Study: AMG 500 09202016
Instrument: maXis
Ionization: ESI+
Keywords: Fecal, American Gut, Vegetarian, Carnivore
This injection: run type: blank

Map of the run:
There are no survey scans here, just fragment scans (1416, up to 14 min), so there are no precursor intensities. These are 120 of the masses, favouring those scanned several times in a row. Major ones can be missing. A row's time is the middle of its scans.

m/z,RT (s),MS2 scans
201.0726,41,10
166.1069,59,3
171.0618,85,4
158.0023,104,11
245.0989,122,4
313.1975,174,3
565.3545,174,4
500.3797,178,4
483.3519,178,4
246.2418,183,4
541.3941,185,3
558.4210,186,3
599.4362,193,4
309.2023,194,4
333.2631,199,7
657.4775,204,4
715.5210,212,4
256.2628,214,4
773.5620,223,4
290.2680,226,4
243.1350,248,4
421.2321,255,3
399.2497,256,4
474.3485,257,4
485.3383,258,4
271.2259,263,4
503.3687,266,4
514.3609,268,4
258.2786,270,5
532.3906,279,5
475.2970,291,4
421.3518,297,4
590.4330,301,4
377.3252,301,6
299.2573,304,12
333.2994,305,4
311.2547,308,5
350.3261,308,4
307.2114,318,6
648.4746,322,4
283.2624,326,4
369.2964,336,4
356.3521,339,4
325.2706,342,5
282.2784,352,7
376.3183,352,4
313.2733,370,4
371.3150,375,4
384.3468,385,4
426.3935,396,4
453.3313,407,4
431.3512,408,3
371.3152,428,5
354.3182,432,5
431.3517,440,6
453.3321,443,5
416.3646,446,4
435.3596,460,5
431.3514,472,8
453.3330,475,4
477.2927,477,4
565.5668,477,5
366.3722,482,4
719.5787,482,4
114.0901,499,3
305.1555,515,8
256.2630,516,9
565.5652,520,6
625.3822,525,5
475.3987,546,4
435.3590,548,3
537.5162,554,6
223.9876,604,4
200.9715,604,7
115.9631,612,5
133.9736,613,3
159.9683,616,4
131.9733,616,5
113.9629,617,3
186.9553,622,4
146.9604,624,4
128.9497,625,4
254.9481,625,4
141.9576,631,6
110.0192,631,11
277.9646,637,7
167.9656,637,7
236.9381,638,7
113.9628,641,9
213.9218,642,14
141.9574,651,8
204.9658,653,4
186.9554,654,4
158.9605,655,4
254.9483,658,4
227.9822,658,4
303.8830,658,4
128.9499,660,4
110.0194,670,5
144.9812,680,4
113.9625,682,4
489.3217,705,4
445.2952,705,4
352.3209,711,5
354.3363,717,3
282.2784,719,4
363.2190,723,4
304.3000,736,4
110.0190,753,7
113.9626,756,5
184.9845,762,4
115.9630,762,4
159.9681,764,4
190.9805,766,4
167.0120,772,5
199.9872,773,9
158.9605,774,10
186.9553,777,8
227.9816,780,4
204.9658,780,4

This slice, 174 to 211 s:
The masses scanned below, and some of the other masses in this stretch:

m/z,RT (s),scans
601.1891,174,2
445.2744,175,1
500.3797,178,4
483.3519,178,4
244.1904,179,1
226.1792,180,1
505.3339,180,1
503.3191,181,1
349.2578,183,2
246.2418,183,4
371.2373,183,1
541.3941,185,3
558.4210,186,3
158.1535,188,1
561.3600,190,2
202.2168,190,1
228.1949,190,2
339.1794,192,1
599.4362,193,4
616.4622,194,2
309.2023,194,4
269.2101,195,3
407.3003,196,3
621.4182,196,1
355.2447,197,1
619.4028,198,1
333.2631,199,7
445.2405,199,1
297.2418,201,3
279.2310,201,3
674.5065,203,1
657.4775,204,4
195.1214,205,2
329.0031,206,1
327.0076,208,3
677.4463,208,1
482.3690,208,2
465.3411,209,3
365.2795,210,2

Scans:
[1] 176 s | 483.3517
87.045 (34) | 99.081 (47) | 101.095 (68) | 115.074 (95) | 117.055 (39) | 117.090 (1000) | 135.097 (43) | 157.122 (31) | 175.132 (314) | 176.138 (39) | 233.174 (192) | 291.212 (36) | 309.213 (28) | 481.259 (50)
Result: Ion formula C24H51O9+; adduct and structure open. A better scan would help confirm this.

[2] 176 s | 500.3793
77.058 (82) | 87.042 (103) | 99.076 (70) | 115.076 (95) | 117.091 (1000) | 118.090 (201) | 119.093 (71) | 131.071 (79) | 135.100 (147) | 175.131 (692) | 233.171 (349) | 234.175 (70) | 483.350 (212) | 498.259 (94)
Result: Ion formula C24H54NO9+; adduct and structure open. Another ion of the same compound would help confirm this. Some main peaks are unassigned, so the spectrum may be mixed.

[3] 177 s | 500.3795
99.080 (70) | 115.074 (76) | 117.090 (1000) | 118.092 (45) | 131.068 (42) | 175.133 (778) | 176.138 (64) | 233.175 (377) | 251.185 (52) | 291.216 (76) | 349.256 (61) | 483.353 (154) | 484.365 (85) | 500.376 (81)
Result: Likely PPG (8), CC(O)COC(C)COC(C)COC(C)COC(C)COC(C)COC(C)COC(C)CO (C24H50O9, [M+NH4]+). Likely class: Organooxygen compounds.
Candidates for C24H50O9 [M+NH4]+, with the chance of each: PPG (8), CC(O)COC(C)COC(C)COC(C)COC(C)COC(C)COC(C)COC(C)CO (0.74); OCCCOCCCOCCCOCCCOCCCOCCCOCCCOCCCO (0.05); CC(O)COC(C)COC(C)COC(C)COCC(C)OCC(C)OCC(C)OCC(C)O (0.04); none of these (0.17)
Peak formulas, by exact mass: m/z 99.080 C6H11O+; m/z 115.074 C6H11O2+; m/z 117.090 C6H13O2+; m/z 175.133 C9H19O3+; m/z 233.175 C12H25O4+; m/z 251.185 C12H27O5+; m/z 483.353 C24H51O9+; m/z 500.376 C24H54NO9+ precursor

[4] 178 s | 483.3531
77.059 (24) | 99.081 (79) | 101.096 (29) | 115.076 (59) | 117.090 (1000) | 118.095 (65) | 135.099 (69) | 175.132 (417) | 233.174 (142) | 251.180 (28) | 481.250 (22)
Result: Comes out with scan 3, and together they fit one molecule, C24H50O9, as [M+NH4]+ there and [M+H]+ here. Tentatively PPG (8), CC(O)COC(C)COC(C)COC(C)COC(C)COC(C)COC(C)COC(C)CO (C24H50O9, [M+H]+). Likely class: Organooxygen compounds.
Candidates for C24H50O9 [M+H]+, with the chance of each: PPG (8), CC(O)COC(C)COC(C)COC(C)COC(C)COC(C)COC(C)COC(C)CO (0.61); CC(O)COC(C)COC(C)COC(C)COCC(C)OCC(C)OCC(C)OCC(C)O (0.06); OCCCOCCCOCCCOCCCOCCCOCCCOCCCOCCCO (0.06); none of these (0.27)
Peak formulas, by exact mass: m/z 115.076 C6H11O2+; m/z 117.090 C6H13O2+; m/z 175.132 C9H19O3+; m/z 233.174 C12H25O4+

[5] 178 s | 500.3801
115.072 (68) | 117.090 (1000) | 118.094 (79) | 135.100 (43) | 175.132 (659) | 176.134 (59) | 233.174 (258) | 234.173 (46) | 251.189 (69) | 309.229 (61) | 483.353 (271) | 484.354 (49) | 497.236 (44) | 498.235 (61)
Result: Likely PPG (8), CC(O)COC(C)COC(C)COC(C)COC(C)COC(C)COC(C)COC(C)CO (C24H50O9, [M+NH4]+). Likely class: Organooxygen compounds.
Candidates for C24H50O9 [M+NH4]+, with the chance of each: PPG (8), CC(O)COC(C)COC(C)COC(C)COC(C)COC(C)COC(C)COC(C)CO (0.74); OCCCOCCCOCCCOCCCOCCCOCCCOCCCOCCCO (0.05); CC(O)COC(C)COC(C)COC(C)COCC(C)OCC(C)OCC(C)OCC(C)O (0.04); none of these (0.17)
Peak formulas, by exact mass: m/z 117.090 C6H13O2+; m/z 135.100 C6H15O3+; m/z 175.132 C9H19O3+; m/z 233.174 C12H25O4+; m/z 483.353 C24H51O9+

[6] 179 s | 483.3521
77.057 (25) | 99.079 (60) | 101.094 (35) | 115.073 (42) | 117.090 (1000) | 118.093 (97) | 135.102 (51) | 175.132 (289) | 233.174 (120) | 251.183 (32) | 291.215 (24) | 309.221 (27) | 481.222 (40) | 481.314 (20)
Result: Comes out with scan 3, and the two masses fit one molecule, C24H50O9, as [M+NH4]+ there and [M+H]+ here. Tentatively PPG (8), CC(O)COC(C)COC(C)COC(C)COC(C)COC(C)COC(C)COC(C)CO (C24H50O9, [M+H]+). Likely class: Organooxygen compounds.
Candidates for C24H50O9 [M+H]+, with the chance of each: PPG (8), CC(O)COC(C)COC(C)COC(C)COC(C)COC(C)COC(C)COC(C)CO (0.61); CC(O)COC(C)COC(C)COC(C)COCC(C)OCC(C)OCC(C)OCC(C)O (0.06); OCCCOCCCOCCCOCCCOCCCOCCCOCCCOCCCO (0.06); none of these (0.27)
Peak formulas, by exact mass: m/z 99.079 C6H11O+; m/z 117.090 C6H13O2+; m/z 135.102 C6H15O3+; m/z 175.132 C9H19O3+; m/z 233.174 C12H25O4+

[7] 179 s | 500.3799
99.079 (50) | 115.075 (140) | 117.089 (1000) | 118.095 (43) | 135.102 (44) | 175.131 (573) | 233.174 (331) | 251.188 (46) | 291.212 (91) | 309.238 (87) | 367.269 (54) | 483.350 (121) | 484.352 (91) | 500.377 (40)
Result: Ion formula C24H54NO9+; adduct and structure open. Another ion of the same compound would help confirm this.

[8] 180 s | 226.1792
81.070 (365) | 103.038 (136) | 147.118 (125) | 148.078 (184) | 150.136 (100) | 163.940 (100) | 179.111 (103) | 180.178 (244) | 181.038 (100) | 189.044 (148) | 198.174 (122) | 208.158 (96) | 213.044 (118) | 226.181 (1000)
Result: Ion formula C13H24NO2+; adduct and structure open. A better scan would help confirm this.

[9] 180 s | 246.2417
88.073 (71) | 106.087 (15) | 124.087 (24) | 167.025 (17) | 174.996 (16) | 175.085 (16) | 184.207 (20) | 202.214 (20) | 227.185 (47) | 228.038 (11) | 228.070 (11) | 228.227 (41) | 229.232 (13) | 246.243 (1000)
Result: Ion formula C14H32NO2+; adduct and structure open. A better scan would help confirm this.

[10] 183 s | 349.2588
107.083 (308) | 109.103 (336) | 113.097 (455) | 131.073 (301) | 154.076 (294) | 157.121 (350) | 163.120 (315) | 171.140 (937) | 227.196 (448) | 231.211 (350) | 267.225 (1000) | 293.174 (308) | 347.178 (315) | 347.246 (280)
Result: Ion formula probably C18H37O6+. Another ion of the same compound would help confirm this. Some main peaks are unassigned, so the spectrum may be mixed.

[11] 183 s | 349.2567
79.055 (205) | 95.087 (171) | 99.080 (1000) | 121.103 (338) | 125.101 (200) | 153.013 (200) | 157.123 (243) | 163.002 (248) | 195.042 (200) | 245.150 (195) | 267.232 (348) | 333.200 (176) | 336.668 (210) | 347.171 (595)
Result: Small ions: 157.123 C9H17O2+.

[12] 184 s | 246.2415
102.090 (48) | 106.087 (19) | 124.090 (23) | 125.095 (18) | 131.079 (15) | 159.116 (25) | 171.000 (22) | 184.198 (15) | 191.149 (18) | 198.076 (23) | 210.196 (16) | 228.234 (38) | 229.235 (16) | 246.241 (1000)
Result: Ion formula C14H32NO2+; adduct and structure open. A better scan would help confirm this.

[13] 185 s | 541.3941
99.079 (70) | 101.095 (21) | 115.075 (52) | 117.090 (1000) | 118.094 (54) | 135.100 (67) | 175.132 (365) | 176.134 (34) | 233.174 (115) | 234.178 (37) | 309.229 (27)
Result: Tentatively PPG (9), CC(O)COC(C)COC(C)COC(C)COC(C)COC(C)COC(C)COC(C)COC(C)CO (C27H56O10, [M+H]+). Likely class: Organooxygen compounds.
Candidates for C27H56O10 [M+H]+, with the chance of each: PPG (9), CC(O)COC(C)COC(C)COC(C)COC(C)COC(C)COC(C)COC(C)COC(C)CO (0.66); none of these (0.34)
Peak formulas, by exact mass: m/z 115.075 C6H11O2+; m/z 117.090 C6H13O2+; m/z 175.132 C9H19O3+; m/z 233.174 C12H25O4+

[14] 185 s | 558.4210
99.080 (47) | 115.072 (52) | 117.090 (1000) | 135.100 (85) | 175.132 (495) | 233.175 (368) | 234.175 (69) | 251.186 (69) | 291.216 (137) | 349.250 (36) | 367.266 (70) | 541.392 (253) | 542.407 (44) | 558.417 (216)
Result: Appears at about the same time as scan 13, and the two masses fit one molecule, C27H56O10, as [M+H]+ there and [M+NH4]+ here. The ion is then C27H60NO10+.
Peak formulas, by exact mass: m/z 99.080 C6H11O+; m/z 175.132 C9H19O3+; m/z 233.175 C12H25O4+; m/z 251.186 C12H27O5+; m/z 291.216 C15H31O5+; m/z 541.392 C27H57O10+; m/z 558.417 C27H60NO10+ precursor

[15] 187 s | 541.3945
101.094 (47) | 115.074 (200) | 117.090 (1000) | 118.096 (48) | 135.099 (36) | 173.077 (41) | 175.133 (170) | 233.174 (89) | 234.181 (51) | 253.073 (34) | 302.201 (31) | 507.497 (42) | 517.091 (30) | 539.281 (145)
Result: Ion formula C27H57O10+; adduct and structure open. A better scan would help confirm this.

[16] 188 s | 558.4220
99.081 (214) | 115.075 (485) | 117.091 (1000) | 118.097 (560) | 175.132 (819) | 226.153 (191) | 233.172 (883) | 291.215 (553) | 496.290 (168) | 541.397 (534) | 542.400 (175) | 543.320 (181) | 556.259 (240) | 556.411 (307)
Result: Elutes with scan 13, and the two masses fit one molecule, C27H56O10, as [M+H]+ there and [M+NH4]+ here. The ion is then C27H60NO10+.

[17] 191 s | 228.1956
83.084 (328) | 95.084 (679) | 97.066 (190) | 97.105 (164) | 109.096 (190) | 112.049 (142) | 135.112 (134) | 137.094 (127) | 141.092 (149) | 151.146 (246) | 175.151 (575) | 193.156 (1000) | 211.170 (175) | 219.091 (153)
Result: Ion formula C13H26NO2+; adduct and structure open.

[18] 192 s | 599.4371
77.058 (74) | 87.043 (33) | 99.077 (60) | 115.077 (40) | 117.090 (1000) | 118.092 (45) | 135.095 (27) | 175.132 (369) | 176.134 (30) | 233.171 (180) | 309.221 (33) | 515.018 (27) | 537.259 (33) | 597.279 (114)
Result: Tentatively PPG (10), CC(O)COC(C)COC(C)COC(C)COC(C)COC(C)COC(C)COC(C)COC(C)COC(C)CO (C30H62O11, [M+H]+). A better scan would help confirm this.
Candidates for C30H62O11 [M+H]+, with the chance of each: PPG (10), CC(O)COC(C)COC(C)COC(C)COC(C)COC(C)COC(C)COC(C)COC(C)COC(C)CO (0.55); CC(O)COC(C)COC(C)COC(C)COC(C)COCC(C)OCC(C)OCC(C)OCC(C)OCC(C)O (0.12); none of these (0.33)
Peak formulas, by exact mass: m/z 117.090 C6H13O2+; m/z 175.132 C9H19O3+

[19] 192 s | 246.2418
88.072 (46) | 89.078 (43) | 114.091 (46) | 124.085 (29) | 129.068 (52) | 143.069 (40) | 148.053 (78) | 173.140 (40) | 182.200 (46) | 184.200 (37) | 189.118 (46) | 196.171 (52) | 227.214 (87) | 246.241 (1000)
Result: Ion formula probably C14H32NO2+. A better scan would help confirm this.

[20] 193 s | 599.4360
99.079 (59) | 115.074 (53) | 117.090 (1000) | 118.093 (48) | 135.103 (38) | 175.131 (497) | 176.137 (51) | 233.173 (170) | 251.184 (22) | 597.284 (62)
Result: [M+H]+ of C30H62O11; probably PPG (10), CC(O)COC(C)COC(C)COC(C)COC(C)COC(C)COC(C)COC(C)COC(C)COC(C)CO or a near isomer. Likely class: Organooxygen compounds. A better scan would help confirm this.
Candidates for C30H62O11 [M+H]+, with the chance of each: PPG (10), CC(O)COC(C)COC(C)COC(C)COC(C)COC(C)COC(C)COC(C)COC(C)COC(C)CO (0.41); CC(O)COC(C)COC(C)COC(C)COC(C)COCC(C)OCC(C)OCC(C)OCC(C)OCC(C)O (0.07); none of these (0.52)
Peak formulas, by exact mass: m/z 99.079 C6H11O+; m/z 115.074 C6H11O2+; m/z 117.090 C6H13O2+

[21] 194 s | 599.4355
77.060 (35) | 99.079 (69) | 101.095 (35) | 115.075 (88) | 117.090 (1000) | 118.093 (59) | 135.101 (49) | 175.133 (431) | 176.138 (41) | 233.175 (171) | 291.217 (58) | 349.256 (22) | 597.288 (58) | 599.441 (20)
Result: PPG (10), CC(O)COC(C)COC(C)COC(C)COC(C)COC(C)COC(C)COC(C)COC(C)COC(C)CO or a close isomer (C30H62O11, [M+H]+).
Candidates for C30H62O11 [M+H]+, with the chance of each: PPG (10), CC(O)COC(C)COC(C)COC(C)COC(C)COC(C)COC(C)COC(C)COC(C)COC(C)CO (0.33); CC(O)COC(C)COC(C)COC(C)COC(C)COCC(C)OCC(C)OCC(C)OCC(C)OCC(C)O (0.09); none of these (0.58)
Peak formulas, by exact mass: m/z 99.079 C6H11O+; m/z 115.075 C6H11O2+; m/z 117.090 C6H13O2+; m/z 135.101 C6H15O3+; m/z 175.133 C9H19O3+; m/z 233.175 C12H25O4+; m/z 291.217 C15H31O5+; m/z 599.441 C30H63O11+ precursor

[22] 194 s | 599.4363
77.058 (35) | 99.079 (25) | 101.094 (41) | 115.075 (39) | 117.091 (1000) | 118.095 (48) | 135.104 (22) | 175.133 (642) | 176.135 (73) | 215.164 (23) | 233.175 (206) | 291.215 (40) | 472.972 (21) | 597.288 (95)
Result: PPG (10), CC(O)COC(C)COC(C)COC(C)COC(C)COC(C)COC(C)COC(C)COC(C)COC(C)CO or a close isomer (C30H62O11, [M+H]+).
Candidates for C30H62O11 [M+H]+, with the chance of each: PPG (10), CC(O)COC(C)COC(C)COC(C)COC(C)COC(C)COC(C)COC(C)COC(C)COC(C)CO (0.32); CC(O)COC(C)COC(C)COC(C)COC(C)COCC(C)OCC(C)OCC(C)OCC(C)OCC(C)O (0.09); none of these (0.59)
Peak formulas, by exact mass: m/z 117.091 C6H13O2+; m/z 175.133 C9H19O3+; m/z 233.175 C12H25O4+; m/z 291.215 C15H31O5+

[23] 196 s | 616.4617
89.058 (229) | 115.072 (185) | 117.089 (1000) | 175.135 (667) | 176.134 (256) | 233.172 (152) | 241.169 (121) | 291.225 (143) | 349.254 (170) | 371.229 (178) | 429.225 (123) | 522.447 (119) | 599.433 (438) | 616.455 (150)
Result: Comes out with scan 20, and the two masses fit one molecule, C30H62O11, as [M+H]+ there and [M+NH4]+ here. That would make the ion C30H66NO11+.

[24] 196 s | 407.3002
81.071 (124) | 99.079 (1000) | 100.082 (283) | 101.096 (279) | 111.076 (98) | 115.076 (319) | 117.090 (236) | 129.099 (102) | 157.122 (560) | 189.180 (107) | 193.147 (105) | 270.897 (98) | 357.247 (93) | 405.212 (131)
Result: Ion formula probably C21H43O7+.

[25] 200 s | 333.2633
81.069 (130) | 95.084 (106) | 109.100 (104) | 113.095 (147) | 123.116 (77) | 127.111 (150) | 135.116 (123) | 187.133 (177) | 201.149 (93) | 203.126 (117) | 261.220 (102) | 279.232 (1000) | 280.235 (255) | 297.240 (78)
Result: C18H37O5+; most likely C18H36O5 as [M+H]+. No structure assigned.
Candidates for C18H36O5 [M+H]+, with the chance of each: 10,11,12-trihydroxyoctadecanoic acid, CCCCCCC(O)C(O)C(O)CCCCCCCCC(=O)O (0.09); 9,11,12-trihydroxyoctadecanoic acid, CCCCCCC(O)C(O)CC(O)CCCCCCCC(=O)O (0.04); 9,10,12-trihydroxyoctadecanoic acid, CCCCCCC(O)CC(O)C(O)CCCCCCCC(=O)O (0.04); Isophloionolic acid, O=C(O)CCCCCCCC(O)C(O)CCCCCCCCO (0.03); none of these (0.80)
Peak formulas, by exact mass: m/z 81.069 C6H9+; m/z 95.084 C7H11+; m/z 109.100 C8H13+; m/z 113.095 C7H13O+; m/z 123.116 C9H15+; m/z 127.111 C8H15O+; m/z 135.116 C10H15+; m/z 187.133 C10H19O3+; m/z 201.149 C11H21O3+; m/z 203.126 C10H19O4+; m/z 261.220 C18H29O+; m/z 279.232 C18H31O2+; m/z 297.240 C18H33O3+

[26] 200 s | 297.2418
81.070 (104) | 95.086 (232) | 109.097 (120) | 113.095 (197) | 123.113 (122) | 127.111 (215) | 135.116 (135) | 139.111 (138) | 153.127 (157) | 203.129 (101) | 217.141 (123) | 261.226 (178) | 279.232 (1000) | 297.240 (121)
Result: Elutes with scan 25, and together they fit one molecule, C18H36O5, as [M+H]+ there and [M+H-2H2O]+ here. The ion is then C18H33O3+.
Peak formulas, by exact mass: m/z 81.070 C6H9+; m/z 95.086 C7H11+; m/z 113.095 C7H13O+; m/z 127.111 C8H15O+; m/z 135.116 C10H15+; m/z 139.111 C9H15O+; m/z 153.127 C10H17O+; m/z 279.232 C18H31O2+

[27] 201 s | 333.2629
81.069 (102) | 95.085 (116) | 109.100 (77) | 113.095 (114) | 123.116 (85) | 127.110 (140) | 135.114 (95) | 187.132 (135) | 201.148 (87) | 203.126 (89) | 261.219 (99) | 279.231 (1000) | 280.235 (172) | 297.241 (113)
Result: C18H37O5+; most likely C18H36O5 as [M+H]+. No structure assigned.
Candidates for C18H36O5 [M+H]+, with the chance of each: 10,11,12-trihydroxyoctadecanoic acid, CCCCCCC(O)C(O)C(O)CCCCCCCCC(=O)O (0.09); 9,11,12-trihydroxyoctadecanoic acid, CCCCCCC(O)C(O)CC(O)CCCCCCCC(=O)O (0.04); 9,10,12-trihydroxyoctadecanoic acid, CCCCCCC(O)CC(O)C(O)CCCCCCCC(=O)O (0.04); Isophloionolic acid, O=C(O)CCCCCCCC(O)C(O)CCCCCCCCO (0.03); none of these (0.80)
Peak formulas, by exact mass: m/z 81.069 C6H9+; m/z 95.085 C7H11+; m/z 109.100 C8H13+; m/z 123.116 C9H15+; m/z 187.132 C10H19O3+; m/z 201.148 C11H21O3+; m/z 203.126 C10H19O4+; m/z 261.219 C18H29O+; m/z 279.231 C18H31O2+; m/z 297.241 C18H33O3+

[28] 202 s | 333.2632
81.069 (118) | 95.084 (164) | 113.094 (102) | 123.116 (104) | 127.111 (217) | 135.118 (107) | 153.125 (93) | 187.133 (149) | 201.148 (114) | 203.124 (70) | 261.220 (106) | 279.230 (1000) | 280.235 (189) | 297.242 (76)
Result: C18H37O5+; most likely C18H36O5 as [M+H]+. No structure assigned.
Candidates for C18H36O5 [M+H]+, with the chance of each: 10,11,12-trihydroxyoctadecanoic acid, CCCCCCC(O)C(O)C(O)CCCCCCCCC(=O)O (0.09); 9,11,12-trihydroxyoctadecanoic acid, CCCCCCC(O)C(O)CC(O)CCCCCCCC(=O)O (0.04); 9,10,12-trihydroxyoctadecanoic acid, CCCCCCC(O)CC(O)C(O)CCCCCCCC(=O)O (0.04); Isophloionolic acid, O=C(O)CCCCCCCC(O)C(O)CCCCCCCCO (0.03); none of these (0.80)
Peak formulas, by exact mass: m/z 81.069 C6H9+; m/z 123.116 C9H15+; m/z 127.111 C8H15O+; m/z 135.118 C10H15+; m/z 187.133 C10H19O3+; m/z 201.148 C11H21O3+; m/z 261.220 C18H29O+; m/z 279.230 C18H31O2+; m/z 297.242 C18H33O3+

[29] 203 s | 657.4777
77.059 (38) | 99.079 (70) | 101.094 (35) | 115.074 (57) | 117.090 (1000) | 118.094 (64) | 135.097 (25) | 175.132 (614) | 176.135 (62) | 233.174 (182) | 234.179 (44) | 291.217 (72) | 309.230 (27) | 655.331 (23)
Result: Likely PPG (11), CC(O)COC(C)COC(C)COC(C)COC(C)COC(C)COC(C)COC(C)COC(C)COC(C)COC(C)CO (C33H68O12, [M+H]+).
Candidates for C33H68O12 [M+H]+, with the chance of each: PPG (11), CC(O)COC(C)COC(C)COC(C)COC(C)COC(C)COC(C)COC(C)COC(C)COC(C)COC(C)CO (0.86); none of these (0.14)
Peak formulas, by exact mass: m/z 117.090 C6H13O2+; m/z 175.132 C9H19O3+; m/z 233.174 C12H25O4+; m/z 291.217 C15H31O5+

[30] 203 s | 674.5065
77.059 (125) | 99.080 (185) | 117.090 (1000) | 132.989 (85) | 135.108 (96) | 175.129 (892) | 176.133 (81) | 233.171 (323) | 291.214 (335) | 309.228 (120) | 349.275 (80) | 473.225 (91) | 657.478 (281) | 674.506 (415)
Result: Comes out with scan 29, and the two masses fit one molecule, C33H68O12, as [M+H]+ there and [M+NH4]+ here. The ion is then C33H72NO12+.

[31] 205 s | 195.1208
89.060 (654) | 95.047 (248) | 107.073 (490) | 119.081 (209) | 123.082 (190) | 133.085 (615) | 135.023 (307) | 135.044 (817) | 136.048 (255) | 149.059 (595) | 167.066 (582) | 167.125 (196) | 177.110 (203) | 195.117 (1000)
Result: Ion formula probably C11H16NO2+. What was isolated is the M+1 isotope of that ion.

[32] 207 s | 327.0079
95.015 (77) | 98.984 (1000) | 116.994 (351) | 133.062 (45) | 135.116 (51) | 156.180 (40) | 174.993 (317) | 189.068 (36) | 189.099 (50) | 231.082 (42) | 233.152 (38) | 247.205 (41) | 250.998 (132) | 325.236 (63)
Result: Tentatively Tris(1-chloro-2-propyl)phosphate, CC(CCl)OP(=O)(OC(C)CCl)OC(C)CCl or a related isomer (C9H18Cl3O4P, [M+H]+). Likely class: Organic phosphoric acids and derivatives.
Candidates for C9H18Cl3O4P [M+H]+, with the chance of each: Tris(1-chloro-2-propyl)phosphate, CC(CCl)OP(=O)(OC(C)CCl)OC(C)CCl (0.24); Tris(2-chloropropyl) phosphate, CC(Cl)COP(=O)(OCC(C)Cl)OCC(C)Cl (0.18); none of these (0.58)

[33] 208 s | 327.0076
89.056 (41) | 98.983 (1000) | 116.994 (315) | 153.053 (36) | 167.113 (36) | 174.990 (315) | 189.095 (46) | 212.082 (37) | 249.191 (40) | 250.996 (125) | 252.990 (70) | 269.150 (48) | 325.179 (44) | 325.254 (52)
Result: C9H19Cl3O4P+; most likely C9H18Cl3O4P as [M+H]+. No structure assigned.
Candidates for C9H18Cl3O4P [M+H]+, with the chance of each: Tris(1-chloro-2-propyl)phosphate, CC(CCl)OP(=O)(OC(C)CCl)OC(C)CCl (0.29); Tris(2-chloropropyl) phosphate, CC(Cl)COP(=O)(OCC(C)Cl)OCC(C)Cl (0.18); none of these (0.53)

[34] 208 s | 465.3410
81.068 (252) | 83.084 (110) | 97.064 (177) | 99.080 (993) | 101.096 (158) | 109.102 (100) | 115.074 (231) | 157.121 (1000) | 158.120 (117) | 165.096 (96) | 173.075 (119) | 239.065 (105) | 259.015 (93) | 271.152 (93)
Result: Ion formula probably C24H49O8+. A better scan would help confirm this.

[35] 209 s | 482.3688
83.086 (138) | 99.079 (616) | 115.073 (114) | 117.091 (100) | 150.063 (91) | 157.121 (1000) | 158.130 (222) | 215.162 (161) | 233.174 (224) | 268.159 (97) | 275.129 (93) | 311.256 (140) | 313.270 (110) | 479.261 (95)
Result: Ion formula probably C24H52NO8+. Another ion of the same compound would help confirm this.
Peak formulas, by exact mass: m/z 83.086 C6H11+; m/z 117.091 C6H13O2+; m/z 157.121 C9H17O2+; m/z 233.174 C12H25O4+

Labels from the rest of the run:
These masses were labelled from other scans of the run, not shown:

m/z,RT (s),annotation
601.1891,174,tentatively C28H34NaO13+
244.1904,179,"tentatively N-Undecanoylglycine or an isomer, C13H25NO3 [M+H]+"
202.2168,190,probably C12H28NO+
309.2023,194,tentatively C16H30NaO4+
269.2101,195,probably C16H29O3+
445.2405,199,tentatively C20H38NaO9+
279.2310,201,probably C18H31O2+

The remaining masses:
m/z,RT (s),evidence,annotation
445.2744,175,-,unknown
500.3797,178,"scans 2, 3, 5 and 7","likely PPG (8), C24H50O9 [M+NH4]+, usually a lab contaminant"
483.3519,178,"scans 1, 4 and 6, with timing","probably [M+H]+ of the molecule that gives 500.3797 (likely PPG (8)), usually a lab contaminant"
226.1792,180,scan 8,probably C13H24NO2+
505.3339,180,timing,"probably [M+Na]+ of the molecule that gives 500.3797 (likely PPG (8)), usually a lab contaminant"
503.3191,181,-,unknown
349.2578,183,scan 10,tentatively C18H37O6+ (the spectrum may be mixed)
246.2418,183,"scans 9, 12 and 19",probably C14H32NO2+
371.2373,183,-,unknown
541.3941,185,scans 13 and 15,"tentatively PPG (9), C27H56O10 [M+H]+, usually a lab contaminant"
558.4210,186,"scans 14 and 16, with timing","probably [M+NH4]+ of the molecule that gives 541.3941 (tentatively PPG (9)), usually a lab contaminant"
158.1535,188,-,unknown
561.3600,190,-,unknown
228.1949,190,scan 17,probably C13H26NO2+
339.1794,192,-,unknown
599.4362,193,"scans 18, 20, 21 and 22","likely PPG (10) or an isomer, C30H62O11 [M+H]+, usually a lab contaminant"
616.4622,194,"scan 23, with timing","probably [M+NH4]+ of the molecule that gives 599.4362 (likely PPG (10) or an isomer), usually a lab contaminant"
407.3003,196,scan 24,tentatively C21H43O7+
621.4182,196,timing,"probably [M+Na]+ of the molecule that gives 599.4362 (likely PPG (10) or an isomer), usually a lab contaminant"
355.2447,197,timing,probably [M+Na]+ of the molecule that gives 333.2631 (C18H36O5)
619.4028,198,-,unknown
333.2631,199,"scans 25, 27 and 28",probably C18H36O5 [M+H]+
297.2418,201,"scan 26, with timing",probably [M+H-2H2O]+ of the molecule that gives 333.2631 (C18H36O5)
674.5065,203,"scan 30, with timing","probably [M+NH4]+ of the molecule that gives 657.4775 (likely PPG (11)), usually a lab contaminant"
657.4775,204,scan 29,"likely PPG (11), C33H68O12 [M+H]+, usually a lab contaminant"
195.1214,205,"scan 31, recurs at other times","perhaps an isotope peak of C11H16NO2+ (perhaps background, or a peak's tail)"
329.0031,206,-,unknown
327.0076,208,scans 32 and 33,"tentatively Tris(1-chloro-2-propyl)phosphate or an isomer, C9H18Cl3O4P [M+H]+, usually a lab contaminant"
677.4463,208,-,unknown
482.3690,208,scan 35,tentatively C24H52NO8+
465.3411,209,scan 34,tentatively C24H49O8+
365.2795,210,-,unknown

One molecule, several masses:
- At 178 s, 3 masses probably come from one molecule, likely PPG (8) (C24H50O9), usually a lab contaminant: 500.3797 [M+NH4]+, 483.3519 [M+H]+ and 505.3339 [M+Na]+.
- At 185 s, 2 masses probably come from one molecule, tentatively PPG (9) (C27H56O10), usually a lab contaminant: 541.3941 [M+H]+ and 558.4210 [M+NH4]+.
- At 193 s, 3 masses probably come from one molecule, likely PPG (10) or an isomer (C30H62O11), usually a lab contaminant: 599.4362 [M+H]+, 621.4182 [M+Na]+ and 616.4622 [M+NH4]+.
- At 199 s, 3 masses probably come from one molecule, C18H36O5: 333.2631 [M+H]+, 355.2447 [M+Na]+ and 297.2418 [M+H-2H2O]+.
- At 204 s, 2 masses probably come from one molecule, likely PPG (11) (C33H68O12), usually a lab contaminant: 657.4775 [M+H]+ and 674.5065 [M+NH4]+.